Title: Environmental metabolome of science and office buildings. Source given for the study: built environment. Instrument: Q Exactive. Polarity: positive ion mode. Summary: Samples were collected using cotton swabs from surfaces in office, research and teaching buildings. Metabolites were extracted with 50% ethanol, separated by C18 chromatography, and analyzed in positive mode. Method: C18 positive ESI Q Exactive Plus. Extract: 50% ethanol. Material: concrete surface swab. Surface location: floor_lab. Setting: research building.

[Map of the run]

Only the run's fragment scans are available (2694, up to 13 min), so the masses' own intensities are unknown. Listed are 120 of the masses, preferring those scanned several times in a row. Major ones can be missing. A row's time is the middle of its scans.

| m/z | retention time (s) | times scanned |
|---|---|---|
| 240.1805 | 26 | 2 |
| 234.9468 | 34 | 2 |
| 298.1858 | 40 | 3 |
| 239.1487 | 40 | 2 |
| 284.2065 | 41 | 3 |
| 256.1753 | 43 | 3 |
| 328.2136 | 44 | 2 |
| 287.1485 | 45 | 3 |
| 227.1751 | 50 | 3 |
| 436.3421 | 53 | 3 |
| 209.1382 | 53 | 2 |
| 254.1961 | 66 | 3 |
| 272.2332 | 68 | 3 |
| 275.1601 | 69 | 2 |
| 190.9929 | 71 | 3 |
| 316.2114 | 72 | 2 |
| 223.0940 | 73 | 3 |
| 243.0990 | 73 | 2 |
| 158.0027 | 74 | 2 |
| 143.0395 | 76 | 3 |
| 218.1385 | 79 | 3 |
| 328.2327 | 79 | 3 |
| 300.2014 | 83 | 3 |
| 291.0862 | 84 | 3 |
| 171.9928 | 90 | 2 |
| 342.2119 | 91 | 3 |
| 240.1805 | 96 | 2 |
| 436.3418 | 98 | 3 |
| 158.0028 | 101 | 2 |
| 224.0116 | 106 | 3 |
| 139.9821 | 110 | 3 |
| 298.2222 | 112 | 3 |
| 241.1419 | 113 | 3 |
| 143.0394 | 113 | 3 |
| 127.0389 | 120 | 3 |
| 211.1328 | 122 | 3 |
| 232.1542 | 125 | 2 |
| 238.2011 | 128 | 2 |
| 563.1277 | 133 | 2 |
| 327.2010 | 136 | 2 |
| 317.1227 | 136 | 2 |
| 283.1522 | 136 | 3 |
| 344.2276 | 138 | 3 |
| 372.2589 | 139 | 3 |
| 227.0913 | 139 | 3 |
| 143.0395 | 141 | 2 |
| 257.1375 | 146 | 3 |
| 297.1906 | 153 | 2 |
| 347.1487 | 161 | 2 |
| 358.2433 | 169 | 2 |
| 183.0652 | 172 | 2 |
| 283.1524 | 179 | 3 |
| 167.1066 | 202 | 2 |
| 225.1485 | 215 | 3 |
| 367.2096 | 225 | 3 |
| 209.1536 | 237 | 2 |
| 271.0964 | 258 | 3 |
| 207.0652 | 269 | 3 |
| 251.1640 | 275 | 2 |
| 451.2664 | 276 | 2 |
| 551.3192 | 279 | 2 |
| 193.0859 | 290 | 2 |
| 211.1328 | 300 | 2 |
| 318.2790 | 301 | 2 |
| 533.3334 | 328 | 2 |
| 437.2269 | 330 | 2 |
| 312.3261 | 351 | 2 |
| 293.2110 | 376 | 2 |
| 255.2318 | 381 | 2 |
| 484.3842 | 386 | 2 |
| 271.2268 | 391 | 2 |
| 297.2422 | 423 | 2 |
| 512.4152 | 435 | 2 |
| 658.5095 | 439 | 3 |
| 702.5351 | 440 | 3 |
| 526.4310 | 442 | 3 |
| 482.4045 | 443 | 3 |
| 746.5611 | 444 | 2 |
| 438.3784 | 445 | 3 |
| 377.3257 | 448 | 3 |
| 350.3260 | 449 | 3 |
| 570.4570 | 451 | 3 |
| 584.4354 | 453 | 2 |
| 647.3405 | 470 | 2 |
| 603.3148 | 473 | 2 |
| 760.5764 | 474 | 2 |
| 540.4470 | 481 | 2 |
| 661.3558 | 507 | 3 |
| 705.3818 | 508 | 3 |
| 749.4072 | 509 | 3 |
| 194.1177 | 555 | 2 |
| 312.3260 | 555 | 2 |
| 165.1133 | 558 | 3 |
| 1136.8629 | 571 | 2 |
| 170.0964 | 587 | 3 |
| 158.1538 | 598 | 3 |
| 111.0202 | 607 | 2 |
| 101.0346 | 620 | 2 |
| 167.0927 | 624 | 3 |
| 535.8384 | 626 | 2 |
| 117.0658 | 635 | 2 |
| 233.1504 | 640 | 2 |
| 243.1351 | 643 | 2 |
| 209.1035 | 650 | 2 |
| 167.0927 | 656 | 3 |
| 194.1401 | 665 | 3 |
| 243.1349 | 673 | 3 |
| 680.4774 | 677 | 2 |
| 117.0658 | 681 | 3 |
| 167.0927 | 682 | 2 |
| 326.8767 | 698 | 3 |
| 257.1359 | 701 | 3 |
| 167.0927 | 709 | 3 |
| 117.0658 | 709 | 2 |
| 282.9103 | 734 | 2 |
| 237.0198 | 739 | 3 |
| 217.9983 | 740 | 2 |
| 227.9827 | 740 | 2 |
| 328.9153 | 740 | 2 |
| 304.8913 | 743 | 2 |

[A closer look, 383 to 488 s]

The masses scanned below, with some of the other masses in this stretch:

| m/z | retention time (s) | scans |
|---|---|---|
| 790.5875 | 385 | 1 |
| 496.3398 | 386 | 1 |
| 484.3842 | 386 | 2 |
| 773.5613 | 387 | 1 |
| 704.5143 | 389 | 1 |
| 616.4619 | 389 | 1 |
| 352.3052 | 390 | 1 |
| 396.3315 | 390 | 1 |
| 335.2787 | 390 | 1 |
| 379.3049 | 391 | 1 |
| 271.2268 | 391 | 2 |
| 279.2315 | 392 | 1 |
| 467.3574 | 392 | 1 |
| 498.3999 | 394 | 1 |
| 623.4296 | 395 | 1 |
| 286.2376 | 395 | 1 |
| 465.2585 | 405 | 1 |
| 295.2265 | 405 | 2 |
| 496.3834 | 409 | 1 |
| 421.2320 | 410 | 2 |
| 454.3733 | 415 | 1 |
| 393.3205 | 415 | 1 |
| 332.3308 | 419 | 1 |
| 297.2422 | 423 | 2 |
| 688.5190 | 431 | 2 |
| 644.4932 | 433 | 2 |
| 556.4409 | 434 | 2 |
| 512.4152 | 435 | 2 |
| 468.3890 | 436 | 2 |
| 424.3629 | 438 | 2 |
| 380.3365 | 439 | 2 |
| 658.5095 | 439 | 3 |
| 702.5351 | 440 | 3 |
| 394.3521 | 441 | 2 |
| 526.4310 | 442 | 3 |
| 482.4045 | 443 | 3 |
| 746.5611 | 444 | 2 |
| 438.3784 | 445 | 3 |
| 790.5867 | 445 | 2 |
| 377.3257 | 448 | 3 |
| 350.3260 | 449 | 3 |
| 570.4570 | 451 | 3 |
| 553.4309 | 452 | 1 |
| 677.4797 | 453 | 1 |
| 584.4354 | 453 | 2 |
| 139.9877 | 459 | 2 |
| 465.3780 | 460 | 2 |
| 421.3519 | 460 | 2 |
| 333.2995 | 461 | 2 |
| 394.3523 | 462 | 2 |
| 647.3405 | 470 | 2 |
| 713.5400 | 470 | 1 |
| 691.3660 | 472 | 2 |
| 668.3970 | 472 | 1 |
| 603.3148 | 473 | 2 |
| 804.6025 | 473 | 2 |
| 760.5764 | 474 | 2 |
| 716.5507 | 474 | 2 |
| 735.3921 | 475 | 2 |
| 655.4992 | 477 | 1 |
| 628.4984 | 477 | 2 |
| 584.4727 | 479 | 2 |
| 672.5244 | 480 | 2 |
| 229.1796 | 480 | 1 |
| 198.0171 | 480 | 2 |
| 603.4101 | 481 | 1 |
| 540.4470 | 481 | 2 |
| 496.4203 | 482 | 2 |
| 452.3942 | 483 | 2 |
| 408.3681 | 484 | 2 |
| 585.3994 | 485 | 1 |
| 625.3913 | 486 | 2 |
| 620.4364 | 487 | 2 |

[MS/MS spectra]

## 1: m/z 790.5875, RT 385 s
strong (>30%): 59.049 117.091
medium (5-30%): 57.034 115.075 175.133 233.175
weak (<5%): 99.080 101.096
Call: Likely CC(O)COC(C)COC(C)COC(C)COC(C)COC(C)COC(C)COC(C)COC(C)COC(C)COC(C)COC(C)COC(C)CO (C39H80O14, [M+NH4]+). Class: Organooxygen compounds.
Peaks:
57.034: C3H5O+
59.049: C3H7O+
115.075: C6H11O2+
117.091: C6H13O2+
175.133: C9H19O3+
233.175: C12H25O4+
Possible structures for C39H80O14 [M+NH4]+ (probability):
0.77 CC(O)COC(C)COC(C)COC(C)COC(C)COC(C)COC(C)COC(C)COC(C)COC(C)COC(C)COC(C)COC(C)CO
0.23 not listed

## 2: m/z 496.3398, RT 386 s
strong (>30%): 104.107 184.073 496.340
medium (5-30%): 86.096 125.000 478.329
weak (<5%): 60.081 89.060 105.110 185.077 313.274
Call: Level 3: LPC 16:0 | C24H50NO7P | [M+H]+.
Peaks:
60.081: C3H10N+
86.096: C5H12N+
104.107: C5H14NO+
125.000: C2H6O4P+
184.073: C5H15NO4P+
478.329: C24H49NO6P+ (H2O lost)
496.340: precursor

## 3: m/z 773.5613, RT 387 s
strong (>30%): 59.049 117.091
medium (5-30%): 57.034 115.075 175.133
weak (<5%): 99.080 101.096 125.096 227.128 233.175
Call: Appears at about the same time as scan 1, and together they fit one molecule, C39H80O14, as [M+NH4]+ there and [M+H]+ here. So this ion is probably C39H81O14+.
Peaks:
57.034: C3H5O+
59.049: C3H7O+
115.075: C6H11O2+
117.091: C6H13O2+
175.133: C9H19O3+
227.128: C12H19O4+

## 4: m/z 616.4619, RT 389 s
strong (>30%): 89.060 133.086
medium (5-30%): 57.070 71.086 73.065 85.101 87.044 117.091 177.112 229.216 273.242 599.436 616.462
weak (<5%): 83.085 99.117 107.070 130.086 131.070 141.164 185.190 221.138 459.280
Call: Level 3: related to the [M+NH4]+ ion of Polidocanol, CCCCCCCCCCCCOCCOCCOCCOCCOCCOCCOCCOCCOCCO, with +O (+15.9949 Da). Formula C30H62O11, [M+NH4]+. Likely change: an extra oxygen (hydroxylated or oxidized form). Treat the relationship as a lead only.
Peaks:
57.070: C4H9+
71.086: C5H11+
73.065: C4H9O+
83.085: C6H11+
85.101: C6H13+
87.044: C4H7O2+
89.060: C4H9O2+
99.117: C7H15+
107.070: C4H11O3+
117.091: C6H13O2+
131.070: C6H11O3+
133.086: C6H13O3+
177.112: C8H17O4+
185.190: C12H25O+
221.138: C10H21O5+
229.216: C14H29O2+
273.242: C16H33O3+
599.436: C30H63O11+ (NH3 lost)
616.462: precursor

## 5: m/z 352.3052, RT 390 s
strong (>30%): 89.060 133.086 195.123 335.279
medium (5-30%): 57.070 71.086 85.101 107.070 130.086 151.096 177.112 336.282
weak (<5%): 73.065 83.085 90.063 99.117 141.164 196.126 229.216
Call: Likely formula C18H38O5 ([M+NH4]+, ion C18H42NO5+). Class: Organooxygen compounds.
Peaks:
57.070: C4H9+
71.086: C5H11+
85.101: C6H13+
107.070: C4H11O3+
151.096: C6H15O4+
195.123: C8H19O5+
335.279: C18H39O5+ (NH3 lost)
Possible structures for C18H38O5 [M+NH4]+ (probability):
0.37 2-[2-[2-(2-decoxyethoxy)ethoxy]ethoxy]ethanol, CCCCCCCCCCOCCOCCOCCOCCO
0.05 2-[2-[2-[2-(8-methylnonoxy)ethoxy]ethoxy]ethoxy]ethanol, CC(C)CCCCCCCOCCOCCOCCOCCO
0.58 not listed

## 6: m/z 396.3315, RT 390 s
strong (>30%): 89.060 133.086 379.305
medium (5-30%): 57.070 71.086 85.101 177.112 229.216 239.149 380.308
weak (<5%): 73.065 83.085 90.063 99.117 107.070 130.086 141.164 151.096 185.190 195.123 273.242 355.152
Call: Tentatively 2-[2-[2-[2-(2-decoxyethoxy)ethoxy]ethoxy]ethoxy]ethanol, CCCCCCCCCCOCCOCCOCCOCCOCCO or a related isomer (C20H42O6, [M+NH4]+). Class: Organooxygen compounds.
Peaks:
57.070: C4H9+
71.086: C5H11+
73.065: C4H9O+
85.101: C6H13+
89.060: C4H9O2+
133.086: C6H13O3+
151.096: C6H15O4+
177.112: C8H17O4+
239.149: C10H23O6+
379.305: C20H43O6+ (NH3 lost)

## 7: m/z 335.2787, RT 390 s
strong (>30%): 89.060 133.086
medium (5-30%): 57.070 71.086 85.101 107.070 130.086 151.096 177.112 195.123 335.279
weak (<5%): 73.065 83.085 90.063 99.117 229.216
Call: Appears at about the same time as scan 5, and together they fit one molecule, C18H38O5, as [M+NH4]+ there and [M+H]+ here. That would make the ion C18H39O5+.
Peaks:
57.070: C4H9+
71.086: C5H11+
85.101: C6H13+
107.070: C4H11O3+
151.096: C6H15O4+
195.123: C8H19O5+
335.279: precursor

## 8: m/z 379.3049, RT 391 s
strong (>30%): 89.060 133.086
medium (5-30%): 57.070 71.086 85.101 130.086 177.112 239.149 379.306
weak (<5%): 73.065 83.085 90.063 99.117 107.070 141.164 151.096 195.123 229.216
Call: Comes out with scan 6, and together they fit one molecule, C20H42O6, as [M+NH4]+ there and [M+H]+ here. The ion is then C20H43O6+.
Peaks:
57.070: C4H9+
71.086: C5H11+
73.065: C4H9O+
85.101: C6H13+
89.060: C4H9O2+
133.086: C6H13O3+
177.112: C8H17O4+
239.149: C10H23O6+
379.306: precursor

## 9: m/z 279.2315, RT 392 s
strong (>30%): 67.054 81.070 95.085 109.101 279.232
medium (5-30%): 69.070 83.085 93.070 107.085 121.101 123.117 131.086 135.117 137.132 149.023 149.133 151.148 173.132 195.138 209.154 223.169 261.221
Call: The ion is C18H31O2+. Class: Fatty Acyls.
Peaks:
67.054: C5H7+
69.070: C5H9+
81.070: C6H9+
83.085: C6H11+
93.070: C7H9+
95.085: C7H11+
107.085: C8H11+
109.101: C8H13+
121.101: C9H13+
123.117: C9H15+
131.086: C10H11+
135.117: C10H15+
137.132: C10H17+
149.133: C11H17+
151.148: C11H19+
195.138: C12H19O2+ (C6H12 lost)
209.154: C13H21O2+ (C5H10 lost)
223.169: C14H23O2+ (C4H8 lost)
261.221: C18H29O+ (H2O lost)
279.232: precursor

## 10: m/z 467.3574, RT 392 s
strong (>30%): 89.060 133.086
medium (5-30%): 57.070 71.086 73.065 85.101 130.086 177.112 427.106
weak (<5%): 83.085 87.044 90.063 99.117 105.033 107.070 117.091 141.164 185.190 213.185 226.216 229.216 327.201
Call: Likely formula C24H50O8 ([M+H]+, ion C24H51O8+). Class: Organooxygen compounds.
Peaks:
57.070: C4H9+
71.086: C5H11+
73.065: C4H9O+
85.101: C6H13+
89.060: C4H9O2+
117.091: C6H13O2+
133.086: C6H13O3+
177.112: C8H17O4+
229.216: C14H29O2+
Possible structures for C24H50O8 [M+H]+ (probability):
0.47 CCCCCCCCCCOCCOCCOCCOCCOCCOCCOCCO
0.53 not listed

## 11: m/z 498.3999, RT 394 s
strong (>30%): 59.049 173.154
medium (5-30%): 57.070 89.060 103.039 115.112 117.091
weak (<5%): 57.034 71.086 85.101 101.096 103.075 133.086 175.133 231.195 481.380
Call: Likely formula C25H52O8 ([M+NH4]+, ion C25H56NO8+). Class: Organooxygen compounds.
Peaks:
57.070: C4H9+
59.049: C3H7O+
89.060: C4H9O2+
103.039: C4H7O3+
115.112: C7H15O+
117.091: C6H13O2+
173.154: C10H21O2+
Possible structures for C25H52O8 [M+NH4]+ (probability):
0.36 CCCCOCC(C)OCC(C)OCC(C)OCC(C)OCC(C)OCC(C)OCC(C)O
0.07 CCCCOC(C)COC(C)COC(C)COC(C)COC(C)COC(C)COC(C)CO
0.05 CCC(C)OCC(C)OCC(C)OCC(C)OCC(C)OCC(C)OCC(C)OCC(C)O
0.04 CC(C)COC(C)COC(C)COC(C)COC(C)COC(C)COC(C)COC(C)CO
0.48 not listed

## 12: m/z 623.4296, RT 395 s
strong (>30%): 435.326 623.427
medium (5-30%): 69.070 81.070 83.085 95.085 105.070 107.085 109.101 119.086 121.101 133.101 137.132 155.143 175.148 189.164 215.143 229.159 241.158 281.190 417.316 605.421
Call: The ion is C39H59O6+.
Peaks:
69.070: C5H9+
81.070: C6H9+
83.085: C6H11+
95.085: C7H11+
105.070: C8H9+
107.085: C8H11+
109.101: C8H13+
119.086: C9H11+
121.101: C9H13+
133.101: C10H13+
137.132: C10H17+
155.143: C10H19O+
175.148: C13H19+
189.164: C14H21+
215.143: C15H19O+
229.159: C16H21O+
241.158: C17H21O+
281.190: C20H25O+
417.316: C30H41O+
435.326: C30H43O2+
605.421: C39H57O5+ (H2O lost)
623.427: precursor

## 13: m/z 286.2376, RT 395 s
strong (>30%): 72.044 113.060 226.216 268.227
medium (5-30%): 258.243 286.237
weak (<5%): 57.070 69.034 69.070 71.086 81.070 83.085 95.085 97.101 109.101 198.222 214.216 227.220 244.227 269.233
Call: The ion is C16H32NO3+.
Peaks:
69.034: C4H5O+
72.044: C3H6NO+
113.060: C6H9O2+
198.222: C13H28N+ (C3H4O3 lost)
226.216: C14H28NO+ (C2H4O2 lost)
258.243: C15H32NO2+ (CO lost)
268.227: C16H30NO2+ (H2O lost)
286.237: precursor

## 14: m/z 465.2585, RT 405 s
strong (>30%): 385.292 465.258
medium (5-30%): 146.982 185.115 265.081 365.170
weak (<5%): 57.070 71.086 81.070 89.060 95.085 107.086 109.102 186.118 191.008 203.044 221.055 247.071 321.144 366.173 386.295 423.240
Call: Likely formula C20H43O8P ([M+Na]+, ion C20H43NaO8P+). Class: Organic phosphoric acids and derivatives.
Peaks:
89.060: C4H9O2+
146.982: C2H5NaO4P+
185.115: C8H18NaO3+
191.008: C4H9NaO5P+
203.044: C6H13NaO4P+
221.055: C6H15NaO5P+
247.071: C8H17NaO5P+
265.081: C8H19NaO6P+
321.144: C12H27NaO6P+
365.170: C14H31NaO7P+
385.292: C20H42NaO5+ (HPO3 lost)
465.258: precursor
Possible structures for C20H43O8P [M+Na]+ (probability):
0.17 CCCCOCCOCCOP(=O)(OCCOCCCC)OCCOCCCC (in silico)
0.03 CCCCCCCCCCCCOCCOCCOCCOCCOP(=O)(O)O
0.80 not listed

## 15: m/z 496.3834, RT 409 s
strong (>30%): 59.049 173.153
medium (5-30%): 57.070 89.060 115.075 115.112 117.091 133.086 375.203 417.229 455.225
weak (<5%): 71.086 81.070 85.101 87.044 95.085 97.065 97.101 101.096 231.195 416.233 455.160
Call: Fragments with one fitting formula: 173.153 C10H21O2+, 133.086 C6H13O3+, 117.091 C6H13O2+, 115.112 C7H15O+, 115.075 C6H11O2+, 89.060 C4H9O2+, 59.049 C3H7O+, 57.070 C4H9+. Tentative formulas, best first: C25H54NO8+ 0.22.

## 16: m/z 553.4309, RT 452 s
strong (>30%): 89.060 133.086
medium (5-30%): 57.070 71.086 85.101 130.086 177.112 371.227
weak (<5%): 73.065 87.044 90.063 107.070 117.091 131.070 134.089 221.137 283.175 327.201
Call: Likely formula C29H60O9 ([M+H]+, ion C29H61O9+).
Peaks:
57.070: C4H9+
71.086: C5H11+
85.101: C6H13+
87.044: C4H7O2+
89.060: C4H9O2+
133.086: C6H13O3+
177.112: C8H17O4+
371.227: C16H35O9+
Possible structures for C29H60O9 [M+H]+ (probability):
0.14 CCCCCCCCCCCC(C)OCCOCCOCCOCCOCCOCCOCCOCCO
0.11 CCCCCCCCCCCCCOCCOCCOCCOCCOCCOCCOCCOCCO
0.75 not listed

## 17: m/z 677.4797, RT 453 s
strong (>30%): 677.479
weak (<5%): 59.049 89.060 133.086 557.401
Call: Likely formula C34H70O11 ([M+Na]+, ion C34H70NaO11+). Class: Organooxygen compounds. This ion alone may not settle the call.
Peaks:
59.049: C3H7O+
89.060: C4H9O2+
133.086: C6H13O3+
557.401: C29H58NaO8+
677.479: precursor

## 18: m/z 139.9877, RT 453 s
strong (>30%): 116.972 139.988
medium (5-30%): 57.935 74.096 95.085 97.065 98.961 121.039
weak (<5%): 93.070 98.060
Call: Reads as inorganic or metal-containing ion. A better scan would help confirm this.

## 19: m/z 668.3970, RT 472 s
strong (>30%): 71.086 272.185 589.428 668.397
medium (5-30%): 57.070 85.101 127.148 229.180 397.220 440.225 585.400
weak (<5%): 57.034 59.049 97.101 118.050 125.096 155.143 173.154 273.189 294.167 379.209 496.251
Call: Fragments with one fitting formula: 173.154 C10H21O2+, 155.143 C10H19O+, 127.148 C9H19+, 125.096 C8H13O+, 118.050 C4H8NO3+, 97.101 C7H13+, 85.101 C6H13+, 71.086 C5H11+, 59.049 C3H7O+, 57.070 C4H9+, 57.034 C3H5O+.

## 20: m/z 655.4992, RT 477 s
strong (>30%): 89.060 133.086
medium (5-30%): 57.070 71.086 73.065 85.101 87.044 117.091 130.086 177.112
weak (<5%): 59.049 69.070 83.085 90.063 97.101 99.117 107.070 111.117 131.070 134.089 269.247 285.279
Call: Tentatively CCCCCCCCCCCCCCOCCOCCOCCOCCOCCOCCOCCOCCOCCOCCO or a related isomer (C34H70O11, [M+H]+). Class: Organooxygen compounds.
Peaks:
57.070: C4H9+
71.086: C5H11+
73.065: C4H9O+
83.085: C6H11+
85.101: C6H13+
87.044: C4H7O2+
89.060: C4H9O2+
97.101: C7H13+
117.091: C6H13O2+
133.086: C6H13O3+
177.112: C8H17O4+

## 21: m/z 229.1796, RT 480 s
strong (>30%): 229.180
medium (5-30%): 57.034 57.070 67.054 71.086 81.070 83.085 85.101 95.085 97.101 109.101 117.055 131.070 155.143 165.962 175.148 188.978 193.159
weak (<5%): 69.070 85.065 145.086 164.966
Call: The ion is C13H25O3+.
Peaks:
57.034: C3H5O+
57.070: C4H9+
67.054: C5H7+
69.070: C5H9+
71.086: C5H11+
81.070: C6H9+
83.085: C6H11+
85.065: C5H9O+
85.101: C6H13+
95.085: C7H11+
97.101: C7H13+
109.101: C8H13+
117.055: C5H9O3+
131.070: C6H11O3+ (C7H14 lost)
145.086: C7H13O3+ (C6H12 lost)
155.143: C10H19O+ (C3H6O2 lost)
175.148: C13H19+ (3 H2O lost)
193.159: C13H21O+ (2 H2O lost)
229.180: precursor

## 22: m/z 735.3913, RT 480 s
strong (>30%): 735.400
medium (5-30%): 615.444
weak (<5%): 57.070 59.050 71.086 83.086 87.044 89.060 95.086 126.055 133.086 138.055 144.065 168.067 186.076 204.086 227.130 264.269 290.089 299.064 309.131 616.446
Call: Fragments with one fitting formula: 144.065 C6H10NO3+, 126.055 C6H8NO2+, 95.086 C7H11+, 89.060 C4H9O2+, 87.044 C4H7O2+, 71.086 C5H11+.

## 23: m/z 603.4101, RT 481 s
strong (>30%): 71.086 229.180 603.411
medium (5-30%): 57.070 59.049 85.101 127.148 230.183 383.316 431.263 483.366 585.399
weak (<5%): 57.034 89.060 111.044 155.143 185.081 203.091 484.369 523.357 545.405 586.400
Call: Best ion formula, uncertain: C32H59O10+.
Peaks:
57.070: C4H9+
59.049: C3H7O+
71.086: C5H11+
85.101: C6H13+
127.148: C9H19+
185.081: C9H13O4+
229.180: C13H25O3+
383.316: C23H43O4+
431.263: C22H39O8+
585.399: C32H57O9+ (H2O lost)
603.411: precursor

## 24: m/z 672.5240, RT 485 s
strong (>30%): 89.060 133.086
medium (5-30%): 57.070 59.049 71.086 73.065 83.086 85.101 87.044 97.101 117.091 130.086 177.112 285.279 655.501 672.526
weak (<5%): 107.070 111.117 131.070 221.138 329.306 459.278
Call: Comes out with scan 20, and together they fit one molecule, C34H70O11, as [M+H]+ there and [M+NH4]+ here. Tentatively CCCCCCCCCCCCCCOCCOCCOCCOCCOCCOCCOCCOCCOCCOCCO or a related isomer (C34H70O11, [M+NH4]+). Class: Organooxygen compounds.
Peaks:
57.070: C4H9+
59.049: C3H7O+
71.086: C5H11+
73.065: C4H9O+
83.086: C6H11+
85.101: C6H13+
87.044: C4H7O2+
89.060: C4H9O2+
97.101: C7H13+
117.091: C6H13O2+
133.086: C6H13O3+
177.112: C8H17O4+
285.279: C18H37O2+
329.306: C20H41O3+
655.501: C34H71O11+ (NH3 lost)
672.526: precursor

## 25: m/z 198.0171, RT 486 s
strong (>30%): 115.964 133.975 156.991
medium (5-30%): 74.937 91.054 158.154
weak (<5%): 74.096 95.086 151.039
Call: No annotation.

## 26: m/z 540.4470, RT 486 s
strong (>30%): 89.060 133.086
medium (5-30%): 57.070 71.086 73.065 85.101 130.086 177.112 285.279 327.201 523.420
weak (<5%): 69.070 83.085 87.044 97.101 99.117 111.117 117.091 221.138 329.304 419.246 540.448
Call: Likely formula C28H58O8 ([M+NH4]+, ion C28H62NO8+). Class: Organooxygen compounds.
Peaks:
57.070: C4H9+
71.086: C5H11+
73.065: C4H9O+
85.101: C6H13+
87.044: C4H7O2+
97.101: C7H13+
117.091: C6H13O2+
285.279: C18H37O2+
327.201: C14H31O8+
523.420: C28H59O8+ (NH3 lost)
540.448: precursor
Possible structures for C28H58O8 [M+NH4]+ (probability):
0.48 CCCCCCCCCCCCCCOCCOCCOCCOCCOCCOCCOCCO
0.52 not listed

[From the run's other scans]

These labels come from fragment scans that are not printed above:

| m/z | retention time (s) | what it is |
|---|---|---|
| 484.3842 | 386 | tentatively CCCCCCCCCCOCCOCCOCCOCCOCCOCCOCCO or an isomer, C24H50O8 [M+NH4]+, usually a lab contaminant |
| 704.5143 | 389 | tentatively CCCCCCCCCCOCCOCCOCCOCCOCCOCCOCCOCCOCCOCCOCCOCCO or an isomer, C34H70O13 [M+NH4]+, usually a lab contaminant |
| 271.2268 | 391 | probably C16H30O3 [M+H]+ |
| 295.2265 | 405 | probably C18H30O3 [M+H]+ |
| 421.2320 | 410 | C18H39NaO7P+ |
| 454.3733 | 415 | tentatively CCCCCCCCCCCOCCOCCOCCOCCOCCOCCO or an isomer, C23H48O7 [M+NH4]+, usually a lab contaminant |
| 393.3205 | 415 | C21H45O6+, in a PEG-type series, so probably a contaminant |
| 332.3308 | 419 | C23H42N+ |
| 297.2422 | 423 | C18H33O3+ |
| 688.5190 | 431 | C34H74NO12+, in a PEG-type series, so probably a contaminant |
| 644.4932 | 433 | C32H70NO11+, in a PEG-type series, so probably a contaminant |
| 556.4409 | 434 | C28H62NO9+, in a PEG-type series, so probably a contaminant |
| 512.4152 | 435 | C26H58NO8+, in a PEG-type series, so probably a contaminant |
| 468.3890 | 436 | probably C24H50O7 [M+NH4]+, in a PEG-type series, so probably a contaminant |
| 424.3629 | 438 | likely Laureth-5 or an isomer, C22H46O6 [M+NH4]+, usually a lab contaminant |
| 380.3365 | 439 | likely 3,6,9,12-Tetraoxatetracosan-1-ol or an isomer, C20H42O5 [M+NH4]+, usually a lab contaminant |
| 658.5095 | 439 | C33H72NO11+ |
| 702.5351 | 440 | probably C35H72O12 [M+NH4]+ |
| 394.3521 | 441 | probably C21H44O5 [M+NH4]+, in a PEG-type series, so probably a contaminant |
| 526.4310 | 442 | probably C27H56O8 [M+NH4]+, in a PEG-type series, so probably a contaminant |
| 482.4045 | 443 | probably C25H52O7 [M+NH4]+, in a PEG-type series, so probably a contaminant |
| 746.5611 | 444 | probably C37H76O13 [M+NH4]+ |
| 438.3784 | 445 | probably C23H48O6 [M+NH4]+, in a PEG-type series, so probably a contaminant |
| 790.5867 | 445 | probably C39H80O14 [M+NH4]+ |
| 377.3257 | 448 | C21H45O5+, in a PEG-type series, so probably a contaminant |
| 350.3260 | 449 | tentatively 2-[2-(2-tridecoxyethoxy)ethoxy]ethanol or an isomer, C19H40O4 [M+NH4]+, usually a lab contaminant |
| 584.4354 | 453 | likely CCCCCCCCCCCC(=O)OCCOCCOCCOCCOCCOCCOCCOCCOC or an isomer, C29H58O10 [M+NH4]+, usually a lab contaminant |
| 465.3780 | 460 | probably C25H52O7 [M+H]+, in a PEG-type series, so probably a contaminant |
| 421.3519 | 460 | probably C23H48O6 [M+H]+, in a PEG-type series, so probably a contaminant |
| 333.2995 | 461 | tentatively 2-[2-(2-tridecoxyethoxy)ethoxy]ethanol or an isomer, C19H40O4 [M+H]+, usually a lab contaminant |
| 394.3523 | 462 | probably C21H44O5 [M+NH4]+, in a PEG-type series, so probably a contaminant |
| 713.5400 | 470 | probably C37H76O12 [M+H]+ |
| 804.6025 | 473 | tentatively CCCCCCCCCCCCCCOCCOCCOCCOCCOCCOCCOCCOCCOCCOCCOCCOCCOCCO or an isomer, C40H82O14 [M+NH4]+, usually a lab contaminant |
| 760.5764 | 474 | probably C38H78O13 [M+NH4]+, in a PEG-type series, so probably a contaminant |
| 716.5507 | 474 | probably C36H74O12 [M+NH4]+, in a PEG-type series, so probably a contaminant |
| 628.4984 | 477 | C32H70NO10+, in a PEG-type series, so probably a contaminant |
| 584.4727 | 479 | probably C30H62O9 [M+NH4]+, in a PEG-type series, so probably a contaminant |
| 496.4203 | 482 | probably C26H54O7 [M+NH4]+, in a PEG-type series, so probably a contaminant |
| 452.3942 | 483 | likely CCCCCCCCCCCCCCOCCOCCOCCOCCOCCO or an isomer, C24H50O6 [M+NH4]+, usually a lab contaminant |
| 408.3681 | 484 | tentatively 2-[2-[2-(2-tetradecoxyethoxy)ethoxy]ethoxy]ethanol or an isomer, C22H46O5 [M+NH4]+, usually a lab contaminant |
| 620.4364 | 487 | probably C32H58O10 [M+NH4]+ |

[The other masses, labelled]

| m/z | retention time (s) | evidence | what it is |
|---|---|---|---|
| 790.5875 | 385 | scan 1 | likely CC(O)COC(C)COC(C)COC(C)COC(C)COC(C)COC(C)COC(C)COC(C)COC(C)COC(C)COC(C)COC(C)CO, C39H80O14 [M+NH4]+, usually a lab contaminant |
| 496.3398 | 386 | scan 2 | LPC 16:0, C24H50NO7P [M+H]+ |
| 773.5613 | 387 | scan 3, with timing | probably [M+H]+ of the molecule that gives 790.5875 (C39H80O14), usually a lab contaminant |
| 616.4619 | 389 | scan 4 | probably C30H62O11 [M+NH4]+, in a PEG-type series, so probably a contaminant |
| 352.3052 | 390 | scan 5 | probably C18H38O5 [M+NH4]+, in a PEG-type series, so probably a contaminant |
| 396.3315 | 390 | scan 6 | tentatively 2-[2-[2-[2-(2-decoxyethoxy)ethoxy]ethoxy]ethoxy]ethanol or an isomer, C20H42O6 [M+NH4]+, usually a lab contaminant |
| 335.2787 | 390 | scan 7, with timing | probably [M+H]+ of the molecule that gives 352.3052 (C18H38O5), in a PEG-type series, so probably a contaminant |
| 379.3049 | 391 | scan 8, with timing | probably [M+H]+ of the molecule that gives 396.3315 (C20H42O6), usually a lab contaminant |
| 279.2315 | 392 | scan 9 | C18H31O2+ |
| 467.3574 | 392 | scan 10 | probably C24H50O8 [M+H]+, in a PEG-type series, so probably a contaminant |
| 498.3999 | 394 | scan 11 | probably C25H52O8 [M+NH4]+, in a PEG-type series, so probably a contaminant |
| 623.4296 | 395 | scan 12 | C39H59O6+ |
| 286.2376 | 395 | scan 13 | C16H32NO3+ |
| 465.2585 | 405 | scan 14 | probably C20H43O8P [M+Na]+ |
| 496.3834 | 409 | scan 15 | unlabelled |
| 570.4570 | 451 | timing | probably [M+NH4]+ of the molecule that gives 553.4309 (C29H60O9), in a PEG-type series, so probably a contaminant |
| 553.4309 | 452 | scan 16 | probably C29H60O9 [M+H]+, in a PEG-type series, so probably a contaminant |
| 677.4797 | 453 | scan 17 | probably C34H70O11 [M+Na]+ |
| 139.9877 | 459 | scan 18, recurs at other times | probably an inorganic or metal-containing ion (perhaps background, or a peak's tail) |
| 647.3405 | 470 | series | likely a PEG-type polymer or detergent, in a series with steps of C2H4O |
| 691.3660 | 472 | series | likely a PEG-type polymer or detergent, in a series with steps of C2H4O |
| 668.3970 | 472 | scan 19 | unlabelled |
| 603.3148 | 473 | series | likely a PEG-type polymer or detergent, in a series with steps of C2H4O |
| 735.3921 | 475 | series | likely a PEG-type polymer or detergent, in a series with steps of C2H4O |
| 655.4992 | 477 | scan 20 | tentatively CCCCCCCCCCCCCCOCCOCCOCCOCCOCCOCCOCCOCCOCCOCCO or an isomer, C34H70O11 [M+H]+, usually a lab contaminant |
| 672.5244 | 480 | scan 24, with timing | probably [M+NH4]+ of the molecule that gives 655.4992 (C34H70O11), usually a lab contaminant |
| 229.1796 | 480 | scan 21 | C13H25O3+ |
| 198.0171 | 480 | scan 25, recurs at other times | unlabelled (perhaps background, or a peak's tail) |
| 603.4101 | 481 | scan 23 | tentatively C32H59O10+ |
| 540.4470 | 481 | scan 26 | probably C28H58O8 [M+NH4]+, in a PEG-type series, so probably a contaminant |
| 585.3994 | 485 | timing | probably [M+H-H2O]+ of the molecule that gives 620.4364 (C32H58O10) |
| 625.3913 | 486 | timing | probably [M+Na]+ of the molecule that gives 620.4364 (C32H58O10) |

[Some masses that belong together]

- At 385 s, 2 masses probably come from one molecule, likely CC(O)COC(C)COC(C)COC(C)COC(C)COC(C)COC(C)COC(C)COC(C)COC(C)COC(C)COC(C)COC(C)CO (C39H80O14), usually a lab contaminant: 790.5875 [M+NH4]+ and 773.5613 [M+H]+.
- At 390 s, 2 masses probably come from one molecule, C18H38O5, in a PEG-type series, so probably a contaminant: 352.3052 [M+NH4]+ and 335.2787 [M+H]+.
- At 390 s, 2 masses probably come from one molecule, tentatively 2-[2-[2-[2-(2-decoxyethoxy)ethoxy]ethoxy]ethoxy]ethanol or an isomer (C20H42O6), usually a lab contaminant: 396.3315 [M+NH4]+ and 379.3049 [M+H]+.
- At 452 s, 2 masses probably come from one molecule, C29H60O9, in a PEG-type series, so probably a contaminant: 553.4309 [M+H]+ and 570.4570 [M+NH4]+.
- At 477 s, 2 masses probably come from one molecule, tentatively CCCCCCCCCCCCCCOCCOCCOCCOCCOCCOCCOCCOCCOCCOCCO or an isomer (C34H70O11), usually a lab contaminant: 655.4992 [M+H]+ and 672.5244 [M+NH4]+.
- At 487 s, 3 masses probably come from one molecule, C32H58O10: 620.4364 [M+NH4]+, 625.3913 [M+Na]+ and 585.3994 [M+H-H2O]+.